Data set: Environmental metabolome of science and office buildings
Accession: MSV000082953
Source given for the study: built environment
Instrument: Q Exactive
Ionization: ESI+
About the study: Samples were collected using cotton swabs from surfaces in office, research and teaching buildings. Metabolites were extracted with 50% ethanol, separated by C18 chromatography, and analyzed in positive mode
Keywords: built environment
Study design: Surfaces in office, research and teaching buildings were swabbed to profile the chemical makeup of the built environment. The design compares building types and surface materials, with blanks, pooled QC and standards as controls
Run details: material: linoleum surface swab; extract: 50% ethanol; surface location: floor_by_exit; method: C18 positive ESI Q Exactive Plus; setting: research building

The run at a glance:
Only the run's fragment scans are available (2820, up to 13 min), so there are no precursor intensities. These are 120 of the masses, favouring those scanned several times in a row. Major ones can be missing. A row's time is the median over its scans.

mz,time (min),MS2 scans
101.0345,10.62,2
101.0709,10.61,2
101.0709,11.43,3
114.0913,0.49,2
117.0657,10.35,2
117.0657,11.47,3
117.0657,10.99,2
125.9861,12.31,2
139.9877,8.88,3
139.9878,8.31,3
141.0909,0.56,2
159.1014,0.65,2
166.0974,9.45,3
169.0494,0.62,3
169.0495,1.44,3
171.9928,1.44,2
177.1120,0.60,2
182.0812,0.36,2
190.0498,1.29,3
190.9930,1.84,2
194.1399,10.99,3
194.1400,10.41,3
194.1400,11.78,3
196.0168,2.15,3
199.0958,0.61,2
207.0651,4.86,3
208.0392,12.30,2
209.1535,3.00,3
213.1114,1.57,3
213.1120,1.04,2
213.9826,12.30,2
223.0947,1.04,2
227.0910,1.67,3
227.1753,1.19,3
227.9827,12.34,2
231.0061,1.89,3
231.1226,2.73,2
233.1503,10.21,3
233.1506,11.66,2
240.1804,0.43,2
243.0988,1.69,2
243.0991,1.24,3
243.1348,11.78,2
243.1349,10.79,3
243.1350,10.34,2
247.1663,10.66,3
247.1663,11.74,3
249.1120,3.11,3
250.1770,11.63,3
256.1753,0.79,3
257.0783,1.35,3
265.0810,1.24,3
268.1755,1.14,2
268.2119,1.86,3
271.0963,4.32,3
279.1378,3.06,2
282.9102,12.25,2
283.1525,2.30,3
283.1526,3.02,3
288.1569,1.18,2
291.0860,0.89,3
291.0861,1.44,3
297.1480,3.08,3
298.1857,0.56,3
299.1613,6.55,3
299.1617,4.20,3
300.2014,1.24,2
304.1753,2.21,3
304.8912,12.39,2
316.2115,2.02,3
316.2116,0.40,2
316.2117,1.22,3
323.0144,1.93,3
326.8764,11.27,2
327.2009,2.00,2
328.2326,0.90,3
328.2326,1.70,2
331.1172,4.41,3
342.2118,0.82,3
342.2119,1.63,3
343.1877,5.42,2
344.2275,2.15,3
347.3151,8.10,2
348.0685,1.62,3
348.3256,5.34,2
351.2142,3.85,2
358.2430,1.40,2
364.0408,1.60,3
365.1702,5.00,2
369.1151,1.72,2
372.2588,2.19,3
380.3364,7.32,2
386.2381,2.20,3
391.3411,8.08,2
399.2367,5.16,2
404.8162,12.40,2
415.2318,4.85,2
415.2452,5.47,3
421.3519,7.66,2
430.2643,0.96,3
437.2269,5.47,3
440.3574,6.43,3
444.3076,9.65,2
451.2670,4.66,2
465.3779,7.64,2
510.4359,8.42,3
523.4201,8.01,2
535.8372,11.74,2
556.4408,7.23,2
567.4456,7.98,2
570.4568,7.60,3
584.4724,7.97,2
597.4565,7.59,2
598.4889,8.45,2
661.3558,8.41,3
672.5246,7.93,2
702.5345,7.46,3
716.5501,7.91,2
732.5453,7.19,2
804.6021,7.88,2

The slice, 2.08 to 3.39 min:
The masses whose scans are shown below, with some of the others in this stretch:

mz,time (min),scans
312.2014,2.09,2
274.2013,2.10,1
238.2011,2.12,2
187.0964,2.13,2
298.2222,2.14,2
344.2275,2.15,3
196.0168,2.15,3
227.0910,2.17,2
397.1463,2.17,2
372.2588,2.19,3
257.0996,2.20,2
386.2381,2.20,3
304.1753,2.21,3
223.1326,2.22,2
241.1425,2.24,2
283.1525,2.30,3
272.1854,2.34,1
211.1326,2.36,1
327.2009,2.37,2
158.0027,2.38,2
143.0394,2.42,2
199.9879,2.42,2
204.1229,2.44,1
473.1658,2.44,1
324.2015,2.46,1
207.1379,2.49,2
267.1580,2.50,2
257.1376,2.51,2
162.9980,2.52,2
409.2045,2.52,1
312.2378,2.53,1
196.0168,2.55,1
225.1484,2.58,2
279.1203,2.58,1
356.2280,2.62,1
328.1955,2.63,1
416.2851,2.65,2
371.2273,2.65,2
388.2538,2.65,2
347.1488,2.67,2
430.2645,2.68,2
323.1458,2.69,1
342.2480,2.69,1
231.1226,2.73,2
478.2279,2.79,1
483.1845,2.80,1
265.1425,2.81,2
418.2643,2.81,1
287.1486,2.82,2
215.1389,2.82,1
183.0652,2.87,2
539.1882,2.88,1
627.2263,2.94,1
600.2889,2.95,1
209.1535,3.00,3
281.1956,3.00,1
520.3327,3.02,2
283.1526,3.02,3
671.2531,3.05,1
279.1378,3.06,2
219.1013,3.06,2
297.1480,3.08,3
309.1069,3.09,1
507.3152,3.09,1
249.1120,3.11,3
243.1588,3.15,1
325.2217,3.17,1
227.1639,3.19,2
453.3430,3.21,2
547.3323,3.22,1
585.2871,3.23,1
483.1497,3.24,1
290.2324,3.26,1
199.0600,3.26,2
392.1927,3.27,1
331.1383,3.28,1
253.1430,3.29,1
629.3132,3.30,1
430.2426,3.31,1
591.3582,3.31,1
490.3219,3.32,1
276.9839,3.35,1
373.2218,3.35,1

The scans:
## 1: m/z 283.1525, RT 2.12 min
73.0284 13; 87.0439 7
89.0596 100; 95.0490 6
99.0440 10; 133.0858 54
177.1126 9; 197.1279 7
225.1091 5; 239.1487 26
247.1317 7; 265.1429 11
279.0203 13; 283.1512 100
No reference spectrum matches. No formula scored well. Losses from the precursor: H2O to 265.1429. Small ions: 133.0858 C6H13O3+, 99.0440 C5H7O2+, 95.0490 C6H7O+, 89.0596 C4H9O2+, 87.0439 C4H7O2+, 73.0284 C3H5O2+.

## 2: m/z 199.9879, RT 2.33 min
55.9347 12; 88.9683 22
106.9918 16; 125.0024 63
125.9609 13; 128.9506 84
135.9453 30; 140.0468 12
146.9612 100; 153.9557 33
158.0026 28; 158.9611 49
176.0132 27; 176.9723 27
Reads as iron adduct ion (FeC5H8N2O3+).

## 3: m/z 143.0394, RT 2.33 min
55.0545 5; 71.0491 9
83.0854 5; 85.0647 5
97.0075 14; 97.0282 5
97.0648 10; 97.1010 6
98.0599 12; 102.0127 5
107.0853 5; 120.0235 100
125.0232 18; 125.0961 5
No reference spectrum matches. No formula scored well. Small ions: 98.0599 C5H8NO+, 97.0648 C6H9O+, 71.0491 C4H7O+.

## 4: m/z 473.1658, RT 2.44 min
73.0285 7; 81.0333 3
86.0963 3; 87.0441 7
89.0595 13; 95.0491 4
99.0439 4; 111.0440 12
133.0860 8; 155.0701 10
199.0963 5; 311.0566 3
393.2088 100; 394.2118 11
[M+Na]+ of C16H34O12S; best candidate, uncertain: O=S(=O)(O)OCCOCCOCCOCCOCCOCCOCCOCCO. This ion alone may not settle the call.
Assigned peaks: 393.2088 C16H34NaO9+; 199.0963 C10H15O4+; 155.0701 C8H11O3+; 133.0860 C6H13O3+; 111.0440 C6H7O2+; 89.0595 C4H9O2+; 87.0441 C4H7O2+; 73.0285 C3H5O2+

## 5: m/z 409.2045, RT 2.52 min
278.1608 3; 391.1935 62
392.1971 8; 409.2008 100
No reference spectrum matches. No formula scored well. Losses from the precursor: H2O to 391.1935.

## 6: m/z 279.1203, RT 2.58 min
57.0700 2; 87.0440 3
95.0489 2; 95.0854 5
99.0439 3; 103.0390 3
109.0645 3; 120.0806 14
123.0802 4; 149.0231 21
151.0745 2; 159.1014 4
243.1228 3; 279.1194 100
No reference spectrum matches. No formula scored well. Small ions: 159.1014 C8H15O3+, 123.0802 C8H11O+, 120.0806 C8H10N+, 109.0645 C7H9O+, 103.0390 C4H7O3+, 99.0439 C5H7O2+, 95.0854 C7H11+, 95.0489 C6H7O+, 87.0440 C4H7O2+, 57.0700 C4H9+.

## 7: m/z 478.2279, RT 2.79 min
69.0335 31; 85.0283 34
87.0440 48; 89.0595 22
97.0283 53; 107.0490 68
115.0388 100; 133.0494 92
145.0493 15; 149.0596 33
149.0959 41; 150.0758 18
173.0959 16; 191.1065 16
[M+NH4]+ of C21H32O11; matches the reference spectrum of CC(CCc1ccc(O)cc1)OC1OC(COC2OCC(O)(CO)C2O)C(O)C(O)C1O. No standard was run, so an isomer is possible.
Assigned peaks: 191.1065 C12H15O2+; 173.0959 C12H13O+; 150.0758 C5H12NO4+; 149.0959 C10H13O+; 149.0596 C9H9O2+; 145.0493 C6H9O4+; 133.0494 C5H9O4+; 115.0388 C5H7O3+; 107.0490 C7H7O+; 97.0283 C5H5O2+; 87.0440 C4H7O2+; 85.0283 C4H5O2+; 69.0335 C4H5O+

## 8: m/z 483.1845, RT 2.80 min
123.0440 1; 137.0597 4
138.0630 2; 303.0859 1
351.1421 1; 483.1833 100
Appears at about the same time as scan 7, and the two masses fit one molecule, C21H32O11, as [M+NH4]+ there and [M+Na]+ here. That would make the ion C21H32NaO11+.
Assigned peaks: 483.1833 C21H32NaO11+ (precursor); 351.1421 C16H24NaO7+; 137.0597 C8H9O2+; 123.0440 C7H7O2+

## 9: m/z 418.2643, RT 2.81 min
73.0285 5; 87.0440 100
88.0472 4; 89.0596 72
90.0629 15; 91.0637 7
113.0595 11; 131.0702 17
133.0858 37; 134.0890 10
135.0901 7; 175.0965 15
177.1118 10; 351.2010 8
Likely formula C17H36O10 ([M+NH4]+, ion C17H40NO10+).
Assigned peaks: 351.2010 C16H31O8+; 177.1118 C8H17O4+; 175.0965 C8H15O4+; 133.0858 C6H13O3+; 131.0702 C6H11O3+; 113.0595 C6H9O2+; 89.0596 C4H9O2+; 87.0440 C4H7O2+; 73.0285 C3H5O2+
Candidates for C17H36O10 [M+NH4]+, with the chance of each: 0.17 COC(O)COCCOCCOCCOCCOCCOCCOCCO; 0.83 not listed

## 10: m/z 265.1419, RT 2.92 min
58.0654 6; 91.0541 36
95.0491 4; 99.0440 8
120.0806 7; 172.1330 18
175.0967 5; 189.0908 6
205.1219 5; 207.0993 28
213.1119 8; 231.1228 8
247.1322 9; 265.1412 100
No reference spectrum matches. No formula scored well. Losses from the precursor: H2O to 247.1322, C2H4O2 to 205.1219. Small ions: 172.1330 C9H18NO2+, 120.0806 C8H10N+, 99.0440 C5H7O2+, 95.0491 C6H7O+, 91.0541 C7H7+, 58.0654 C3H8N+.

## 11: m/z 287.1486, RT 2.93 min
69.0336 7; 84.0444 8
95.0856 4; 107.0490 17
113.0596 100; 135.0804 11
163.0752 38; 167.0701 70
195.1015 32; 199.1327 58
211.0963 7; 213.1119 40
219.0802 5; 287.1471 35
Tentative composition C14H23O6+.
Assigned peaks: 287.1471 C14H23O6+ (precursor); 213.1119 C11H17O4+; 211.0963 C11H15O4+; 199.1327 C11H19O3+; 195.1015 C11H15O3+; 167.0701 C9H11O3+; 135.0804 C9H11O+; 113.0596 C6H9O2+; 107.0490 C7H7O+; 95.0856 C7H11+; 69.0336 C4H5O+
Candidates for C14H22O6 [M+H]+, with the chance of each: 0.11 C=C(C)C(=O)OCCOCCOCCOC(=O)C(=C)C; 0.89 not listed

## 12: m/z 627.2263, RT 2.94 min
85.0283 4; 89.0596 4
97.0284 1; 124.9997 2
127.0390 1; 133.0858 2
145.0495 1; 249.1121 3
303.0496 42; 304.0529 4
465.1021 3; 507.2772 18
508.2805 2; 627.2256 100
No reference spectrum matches. No formula scored well. Small ions: 133.0858 C6H13O3+, 89.0596 C4H9O2+, 85.0283 C4H5O2+.

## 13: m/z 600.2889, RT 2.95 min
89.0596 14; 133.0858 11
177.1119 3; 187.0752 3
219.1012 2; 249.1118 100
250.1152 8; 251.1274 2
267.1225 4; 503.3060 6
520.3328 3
[M+NH4]+ of C22H46O15S; best candidate, uncertain: O=S(=O)(O)OCCOCCOCCOCCOCCOCCOCCOCCOCCOCCOCCO. A better scan would help confirm this.
Assigned peaks: 503.3060 C22H47O12+; 249.1118 C14H17O4+; 133.0858 C6H13O3+; 89.0596 C4H9O2+
Candidates for C22H46O15S [M+NH4]+, with the chance of each: 0.61 O=S(=O)(O)OCCOCCOCCOCCOCCOCCOCCOCCOCCOCCOCCO; 0.39 not listed

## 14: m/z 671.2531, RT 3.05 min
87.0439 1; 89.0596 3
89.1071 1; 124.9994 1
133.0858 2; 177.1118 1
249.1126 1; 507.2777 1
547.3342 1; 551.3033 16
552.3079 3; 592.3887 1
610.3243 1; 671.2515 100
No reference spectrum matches. No formula scored well. Small ions: 133.0858 C6H13O3+, 89.0596 C4H9O2+.

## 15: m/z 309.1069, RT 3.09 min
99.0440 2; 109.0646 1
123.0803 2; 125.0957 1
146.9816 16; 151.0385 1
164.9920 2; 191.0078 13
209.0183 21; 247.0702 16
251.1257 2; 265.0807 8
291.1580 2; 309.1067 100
Likely formula C10H23O7P ([M+Na]+, ion C10H23NaO7P+). This ion alone may not settle the call.
Assigned peaks: 309.1067 C10H23NaO7P+ (precursor); 265.0807 C8H19NaO6P+; 247.0702 C8H17NaO5P+; 209.0183 C4H11NaO6P+; 191.0078 C4H9NaO5P+; 164.9920 C2H7NaO5P+; 151.0385 C8H7O3+; 146.9816 C2H5NaO4P+; 125.0957 C8H13O+; 123.0803 C8H11O+; 109.0646 C7H9O+; 99.0440 C5H7O2+

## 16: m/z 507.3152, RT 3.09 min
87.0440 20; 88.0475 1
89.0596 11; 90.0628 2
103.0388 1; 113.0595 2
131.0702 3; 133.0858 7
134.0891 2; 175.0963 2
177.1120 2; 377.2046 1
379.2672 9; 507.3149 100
Tentative composition C24H44N4NaO6+. A better scan would help confirm this.
Assigned peaks: 507.3149 C24H44N4NaO6+ (precursor); 379.2672 C18H36N4NaO3+; 377.2046 C18H30N2NaO5+; 175.0963 C8H15O4+; 131.0702 C6H11O3+; 113.0595 C6H9O2+; 103.0388 C4H7O3+; 87.0440 C4H7O2+

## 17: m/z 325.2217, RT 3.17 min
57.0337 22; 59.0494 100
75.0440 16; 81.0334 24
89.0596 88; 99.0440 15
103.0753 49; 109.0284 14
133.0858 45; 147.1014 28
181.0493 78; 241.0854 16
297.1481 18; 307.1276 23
Tentative composition C15H33O7+.
Assigned peaks: 147.1014 C7H15O3+; 133.0858 C6H13O3+; 109.0284 C6H5O2+; 103.0753 C5H11O2+; 99.0440 C5H7O2+; 89.0596 C4H9O2+; 81.0334 C5H5O+; 75.0440 C3H7O2+; 59.0494 C3H7O+; 57.0337 C3H5O+

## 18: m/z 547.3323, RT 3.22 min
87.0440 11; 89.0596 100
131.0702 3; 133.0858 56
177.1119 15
Likely dodecaethylene glycol, OCCOCCOCCOCCOCCOCCOCCOCCOCCOCCOCCOCCO (C24H50O13, [M+H]+).
Assigned peaks: 177.1119 C8H17O4+ (piece *CCOCCOCCOCCO); 133.0858 C6H13O3+ (piece *CCOCCOCCO); 89.0596 C4H9O2+ (piece *CCOCCO); 87.0440 C4H7O2+
Candidates for C24H50O13 [M+H]+, with the chance of each: 0.84 dodecaethylene glycol, OCCOCCOCCOCCOCCOCCOCCOCCOCCOCCOCCOCCO; 0.16 not listed

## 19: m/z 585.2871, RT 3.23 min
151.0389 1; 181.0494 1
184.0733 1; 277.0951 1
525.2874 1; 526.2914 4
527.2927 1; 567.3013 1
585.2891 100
Elutes with scan 18, and the two masses fit one molecule, C24H50O13, as [M+H]+ there and [M+K]+ here. That would make the ion C24H50KO13+.

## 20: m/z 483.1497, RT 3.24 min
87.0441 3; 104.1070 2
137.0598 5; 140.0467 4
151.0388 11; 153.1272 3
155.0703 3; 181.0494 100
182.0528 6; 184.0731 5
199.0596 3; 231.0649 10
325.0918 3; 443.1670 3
[M+H]+ of C22H26O12; a weak lead is COc1cc(OC2OC(COC(=O)c3cc(OC)c(O)c(OC)c3)C(O)C(O)C2O)ccc1O or something close to it. Likely class: Tannins.
Assigned peaks: 231.0649 C13H11O4+; 181.0494 C9H9O4+; 151.0388 C8H7O3+; 137.0598 C8H9O2+
Candidates for C22H26O12 [M+H]+, with the chance of each: 0.16 COc1cc(OC2OC(COC(=O)c3cc(OC)c(O)c(OC)c3)C(O)C(O)C2O)ccc1O; 0.04 4-Hydroxy-2-methoxyphenol 1-O-(6-O-syringoyl)glucoside, COc1cc(O)ccc1OC1OC(COC(=O)c2cc(OC)c(O)c(OC)c2)C(O)C(O)C1O; 0.80 not listed

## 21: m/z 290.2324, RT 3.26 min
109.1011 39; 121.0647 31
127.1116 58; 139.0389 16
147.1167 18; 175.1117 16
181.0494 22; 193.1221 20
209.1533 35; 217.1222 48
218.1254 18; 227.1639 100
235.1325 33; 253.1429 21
Likely formula C15H28O4 ([M+NH4]+, ion C15H32NO4+).
Assigned peaks: 227.1639 C13H23O3+; 209.1533 C13H21O2+; 147.1167 C11H15+; 127.1116 C8H15O+; 121.0647 C8H9O+; 109.1011 C8H13+

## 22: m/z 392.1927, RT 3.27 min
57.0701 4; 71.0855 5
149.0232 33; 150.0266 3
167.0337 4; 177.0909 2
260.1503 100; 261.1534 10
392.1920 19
Reads as magnesium adduct ion (MgC16H33N2O5Cl+).

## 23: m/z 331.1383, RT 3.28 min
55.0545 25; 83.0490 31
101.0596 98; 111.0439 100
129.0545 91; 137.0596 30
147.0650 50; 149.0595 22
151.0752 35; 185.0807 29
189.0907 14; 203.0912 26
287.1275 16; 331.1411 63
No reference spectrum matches. Ranked ion formulas (unconfirmed): C15H23O8+, score 0.84. Top candidate: [M+H]+ of C15H22O8. If C15H23O8+: fragment formulas: 203.0912 C9H15O5+, 189.0907 C12H13O2+, 185.0807 C9H13O4+, 151.0752 C9H11O2+, 149.0595 C9H9O2+, 147.0650 C6H11O4+, 137.0596 C8H9O2+, 129.0545 C6H9O3+, 111.0439 C6H7O2+, 101.0596 C5H9O2+, 83.0490 C5H7O+, 55.0545 C4H7+. Losses from the precursor: C6H10O4 to 185.0807, C6H12O6 to 151.0752.

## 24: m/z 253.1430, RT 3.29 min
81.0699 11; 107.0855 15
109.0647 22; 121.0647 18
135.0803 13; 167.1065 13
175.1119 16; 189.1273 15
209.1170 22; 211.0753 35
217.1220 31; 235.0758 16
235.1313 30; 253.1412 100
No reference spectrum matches. No formula scored well. Losses from the precursor: H2O to 235.1313, 2 H2O to 217.1220, CH2O2 + H2O to 189.1273, C6H10O4 to 107.0855. Small ions: 135.0803 C9H11O+, 121.0647 C8H9O+, 109.0647 C7H9O+, 107.0855 C8H11+, 81.0699 C6H9+.

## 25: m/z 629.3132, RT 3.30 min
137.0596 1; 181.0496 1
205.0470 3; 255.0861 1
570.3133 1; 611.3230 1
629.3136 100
Likely HO-PEG13-OH, OCCOCCOCCOCCOCCOCCOCCOCCOCCOCCOCCOCCOCCO (C26H54O14, [M+K]+). This ion alone may not settle the call.
Assigned peaks: 629.3136 C26H54KO14+ (precursor); 255.0861 C12H15O6+; 205.0470 C6H14KO5+; 181.0496 C9H9O4+; 137.0596 C8H9O2+

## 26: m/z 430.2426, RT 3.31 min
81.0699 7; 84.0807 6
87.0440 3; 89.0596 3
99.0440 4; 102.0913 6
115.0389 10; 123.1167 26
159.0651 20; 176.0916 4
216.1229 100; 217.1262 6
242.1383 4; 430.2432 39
Likely COC(=O)CCC(=O)OCCN1C(C)(C)CC(OC(=O)CCC(=O)OC)CC1(C)C (C21H35NO8, [M+H]+). Likely class: Carboxylic acids and derivatives.
Assigned peaks: 430.2432 C21H36NO8+ (precursor); 242.1383 C12H20NO4+; 216.1229 C10H18NO4+; 176.0916 C7H14NO4+; 159.0651 C7H11O4+ (piece *CCOC(=O)CCC(=O)OC); 123.1167 C9H15+; 115.0389 C5H7O3+ (piece *C(=O)CCC(=O)OC); 102.0913 C5H12NO+; 84.0807 C5H10N+ tetrahydropyridinium (piperidine type); 81.0699 C6H9+
Candidates for C21H35NO8 [M+H]+, with the chance of each: 0.78 COC(=O)CCC(=O)OCCN1C(C)(C)CC(OC(=O)CCC(=O)OC)CC1(C)C; 0.22 not listed

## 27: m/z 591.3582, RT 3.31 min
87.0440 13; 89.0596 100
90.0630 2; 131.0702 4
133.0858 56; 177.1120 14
Comes out with scan 25, and the two masses fit one molecule, C26H54O14, as [M+K]+ there and [M+H]+ here. [M+H]+, C26H54O14, OCCOCCOCCOCCOCCOCCOCCOCCOCCOCCOCCOCCOCCO, HO-PEG13-OH [level 2].
Assigned peaks: 177.1120 C8H17O4+ (piece *CCOCCOCCOCCO); 133.0858 C6H13O3+ (piece *CCOCCOCCO); 131.0702 C6H11O3+; 89.0596 C4H9O2+ (piece *CCOCCO); 87.0440 C4H7O2+

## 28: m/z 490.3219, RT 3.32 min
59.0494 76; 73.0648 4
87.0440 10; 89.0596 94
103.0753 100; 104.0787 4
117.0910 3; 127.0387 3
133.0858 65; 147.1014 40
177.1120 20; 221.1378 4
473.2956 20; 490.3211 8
Likely COCCOCCOCCOCCOCCOCCOCCOCCOCCOCCO (C21H44O11, [M+NH4]+).
Assigned peaks: 490.3211 C21H48NO11+ (precursor); 473.2956 C21H45O11+; 177.1120 C8H17O4+; 147.1014 C7H15O3+ (piece *CCOCCOCCOC); 133.0858 C6H13O3+; 103.0753 C5H11O2+ (piece *CCOCCOC); 89.0596 C4H9O2+; 87.0440 C4H7O2+; 59.0494 C3H7O+
Candidates for C21H44O11 [M+NH4]+, with the chance of each: 0.73 COCCOCCOCCOCCOCCOCCOCCOCCOCCOCCO; 0.27 not listed

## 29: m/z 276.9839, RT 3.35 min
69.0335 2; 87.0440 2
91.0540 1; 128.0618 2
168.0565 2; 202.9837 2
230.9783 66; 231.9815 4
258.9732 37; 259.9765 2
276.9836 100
Reads as inorganic or metal-containing ion.

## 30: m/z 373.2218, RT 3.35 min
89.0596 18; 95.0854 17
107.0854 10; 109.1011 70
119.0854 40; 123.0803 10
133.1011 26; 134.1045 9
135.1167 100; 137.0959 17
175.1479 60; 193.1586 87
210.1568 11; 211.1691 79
Likely formula C19H32O7 ([M+H]+, ion C19H33O7+).
Assigned peaks: 211.1691 C13H23O2+; 193.1586 C13H21O+; 175.1479 C13H19+; 137.0959 C9H13O+; 135.1167 C10H15+; 133.1011 C10H13+; 123.0803 C8H11O+; 119.0854 C9H11+; 109.1011 C8H13+; 107.0854 C8H11+; 95.0854 C7H11+; 89.0596 C4H9O2+
Candidates for C19H32O7 [M+H]+, with the chance of each: 0.12 CC1=CC(=O)CC(C)(C)C1CCC(C)OC1OC(CO)C(O)C(O)C1O; 0.88 not listed

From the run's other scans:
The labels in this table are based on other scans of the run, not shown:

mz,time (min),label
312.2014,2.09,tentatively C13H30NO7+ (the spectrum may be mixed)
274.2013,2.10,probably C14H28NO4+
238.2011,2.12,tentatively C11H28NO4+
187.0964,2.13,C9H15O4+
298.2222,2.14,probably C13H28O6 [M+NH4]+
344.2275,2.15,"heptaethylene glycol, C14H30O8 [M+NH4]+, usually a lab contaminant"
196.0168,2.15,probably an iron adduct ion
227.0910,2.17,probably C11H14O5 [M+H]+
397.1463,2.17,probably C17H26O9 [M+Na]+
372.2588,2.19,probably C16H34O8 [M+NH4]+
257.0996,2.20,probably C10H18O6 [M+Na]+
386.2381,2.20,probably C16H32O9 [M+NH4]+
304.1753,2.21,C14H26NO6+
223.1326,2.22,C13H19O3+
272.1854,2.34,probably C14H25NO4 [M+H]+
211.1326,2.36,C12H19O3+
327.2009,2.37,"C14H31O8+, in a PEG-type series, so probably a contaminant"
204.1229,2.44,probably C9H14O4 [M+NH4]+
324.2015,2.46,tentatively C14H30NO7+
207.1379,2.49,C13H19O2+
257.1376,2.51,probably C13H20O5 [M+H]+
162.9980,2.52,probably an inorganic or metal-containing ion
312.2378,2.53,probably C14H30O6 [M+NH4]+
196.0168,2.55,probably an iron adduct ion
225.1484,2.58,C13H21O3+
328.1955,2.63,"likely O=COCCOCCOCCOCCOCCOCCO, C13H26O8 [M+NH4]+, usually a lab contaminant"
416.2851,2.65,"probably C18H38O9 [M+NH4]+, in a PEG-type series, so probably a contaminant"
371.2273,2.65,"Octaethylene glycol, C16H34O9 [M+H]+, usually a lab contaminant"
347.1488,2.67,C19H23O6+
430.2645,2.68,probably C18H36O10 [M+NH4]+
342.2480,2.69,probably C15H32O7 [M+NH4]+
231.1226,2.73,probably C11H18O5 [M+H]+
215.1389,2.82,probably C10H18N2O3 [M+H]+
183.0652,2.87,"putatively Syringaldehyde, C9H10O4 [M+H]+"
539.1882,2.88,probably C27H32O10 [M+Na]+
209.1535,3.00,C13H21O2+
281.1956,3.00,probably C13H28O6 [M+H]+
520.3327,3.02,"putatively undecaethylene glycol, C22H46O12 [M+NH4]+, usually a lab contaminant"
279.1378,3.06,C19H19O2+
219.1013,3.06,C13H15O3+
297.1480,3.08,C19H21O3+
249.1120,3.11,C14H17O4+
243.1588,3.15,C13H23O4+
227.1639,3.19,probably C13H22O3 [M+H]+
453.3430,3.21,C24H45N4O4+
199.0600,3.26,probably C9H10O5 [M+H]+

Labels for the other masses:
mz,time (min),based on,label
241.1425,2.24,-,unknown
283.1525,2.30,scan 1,unknown
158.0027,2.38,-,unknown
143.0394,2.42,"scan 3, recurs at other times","unknown (perhaps background, or a peak's tail)"
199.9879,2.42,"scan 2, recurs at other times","probably an iron adduct ion (perhaps background, or a peak's tail)"
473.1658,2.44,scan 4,"tentatively O=S(=O)(O)OCCOCCOCCOCCOCCOCCOCCOCCO, C16H34O12S [M+Na]+, usually a lab contaminant"
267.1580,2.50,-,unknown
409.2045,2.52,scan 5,unknown
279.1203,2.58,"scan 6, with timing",probably [M+Na]+ of the molecule that gives 257.1376 (C13H20O5)
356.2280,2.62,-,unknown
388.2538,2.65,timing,"probably [M+NH4]+ of the molecule that gives 371.2273 (Octaethylene glycol), usually a lab contaminant"
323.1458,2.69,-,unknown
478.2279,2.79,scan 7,"putatively CC(CCc1ccc(O)cc1)OC1OC(COC2OCC(O)(CO)C2O)C(O)C(O)C1O or an isomer, C21H32O11 [M+NH4]+"
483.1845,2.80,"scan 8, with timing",probably [M+Na]+ of the molecule that gives 478.2279 (C21H32O11)
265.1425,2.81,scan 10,unknown
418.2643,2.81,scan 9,probably C17H36O10 [M+NH4]+
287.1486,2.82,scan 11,tentatively C14H23O6+
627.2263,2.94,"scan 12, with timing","probably [M+2Na-H]+ of the molecule that gives 600.2889 (tentatively O=S(=O)(O)OCCOCCOCCOCCOCCOCCOCCOCCOCCOCCOCCO), usually a lab contaminant"
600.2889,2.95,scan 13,"tentatively O=S(=O)(O)OCCOCCOCCOCCOCCOCCOCCOCCOCCOCCOCCO, C22H46O15S [M+NH4]+, usually a lab contaminant"
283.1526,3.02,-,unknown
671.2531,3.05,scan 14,unknown
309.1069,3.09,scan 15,probably C10H23O7P [M+Na]+
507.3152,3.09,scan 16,tentatively C24H44N4NaO6+
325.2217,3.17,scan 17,tentatively C15H33O7+
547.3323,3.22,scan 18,"likely dodecaethylene glycol, C24H50O13 [M+H]+, usually a lab contaminant"
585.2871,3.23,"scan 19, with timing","probably [M+K]+ of the molecule that gives 547.3323 (likely dodecaethylene glycol), usually a lab contaminant"
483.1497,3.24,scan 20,"tentatively COc1cc(OC2OC(COC(=O)c3cc(OC)c(O)c(OC)c3)C(O)C(O)C2O)ccc1O or an isomer, C22H26O12 [M+H]+"
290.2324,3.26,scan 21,probably C15H28O4 [M+NH4]+
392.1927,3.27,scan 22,probably a magnesium adduct ion
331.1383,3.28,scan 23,unknown
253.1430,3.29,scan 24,unknown
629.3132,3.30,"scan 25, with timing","probably [M+K]+ of the molecule that gives 591.3582 (putatively HO-PEG13-OH), usually a lab contaminant"
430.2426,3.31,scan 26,"likely COC(=O)CCC(=O)OCCN1C(C)(C)CC(OC(=O)CCC(=O)OC)CC1(C)C, C21H35NO8 [M+H]+, usually a lab contaminant"
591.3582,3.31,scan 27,"putatively HO-PEG13-OH, C26H54O14 [M+H]+, usually a lab contaminant"
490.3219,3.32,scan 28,"likely COCCOCCOCCOCCOCCOCCOCCOCCOCCOCCO, C21H44O11 [M+NH4]+, usually a lab contaminant"
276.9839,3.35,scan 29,probably an inorganic or metal-containing ion
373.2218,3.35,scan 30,probably C19H32O7 [M+H]+

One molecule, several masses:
- At 2.51 min, 2 masses probably come from one molecule, C13H20O5: 257.1376 [M+H]+ and 279.1203 [M+Na]+.
- At 2.65 min, 2 masses probably come from one molecule, Octaethylene glycol (C16H34O9), usually a lab contaminant: 371.2273 [M+H]+ and 388.2538 [M+NH4]+.
- At 2.79 min, 2 masses probably come from one molecule, putatively CC(CCc1ccc(O)cc1)OC1OC(COC2OCC(O)(CO)C2O)C(O)C(O)C1O or an isomer (C21H32O11): 478.2279 [M+NH4]+ and 483.1845 [M+Na]+.
- At 2.95 min, 2 masses probably come from one molecule, tentatively O=S(=O)(O)OCCOCCOCCOCCOCCOCCOCCOCCOCCOCCOCCO (C22H46O15S), usually a lab contaminant: 600.2889 [M+NH4]+ and 627.2263 [M+2Na-H]+.
- At 3.22 min, 2 masses probably come from one molecule, likely dodecaethylene glycol (C24H50O13), usually a lab contaminant: 547.3323 [M+H]+ and 585.2871 [M+K]+.
- At 3.31 min, 2 masses probably come from one molecule, putatively HO-PEG13-OH (C26H54O14), usually a lab contaminant: 591.3582 [M+H]+ and 629.3132 [M+K]+.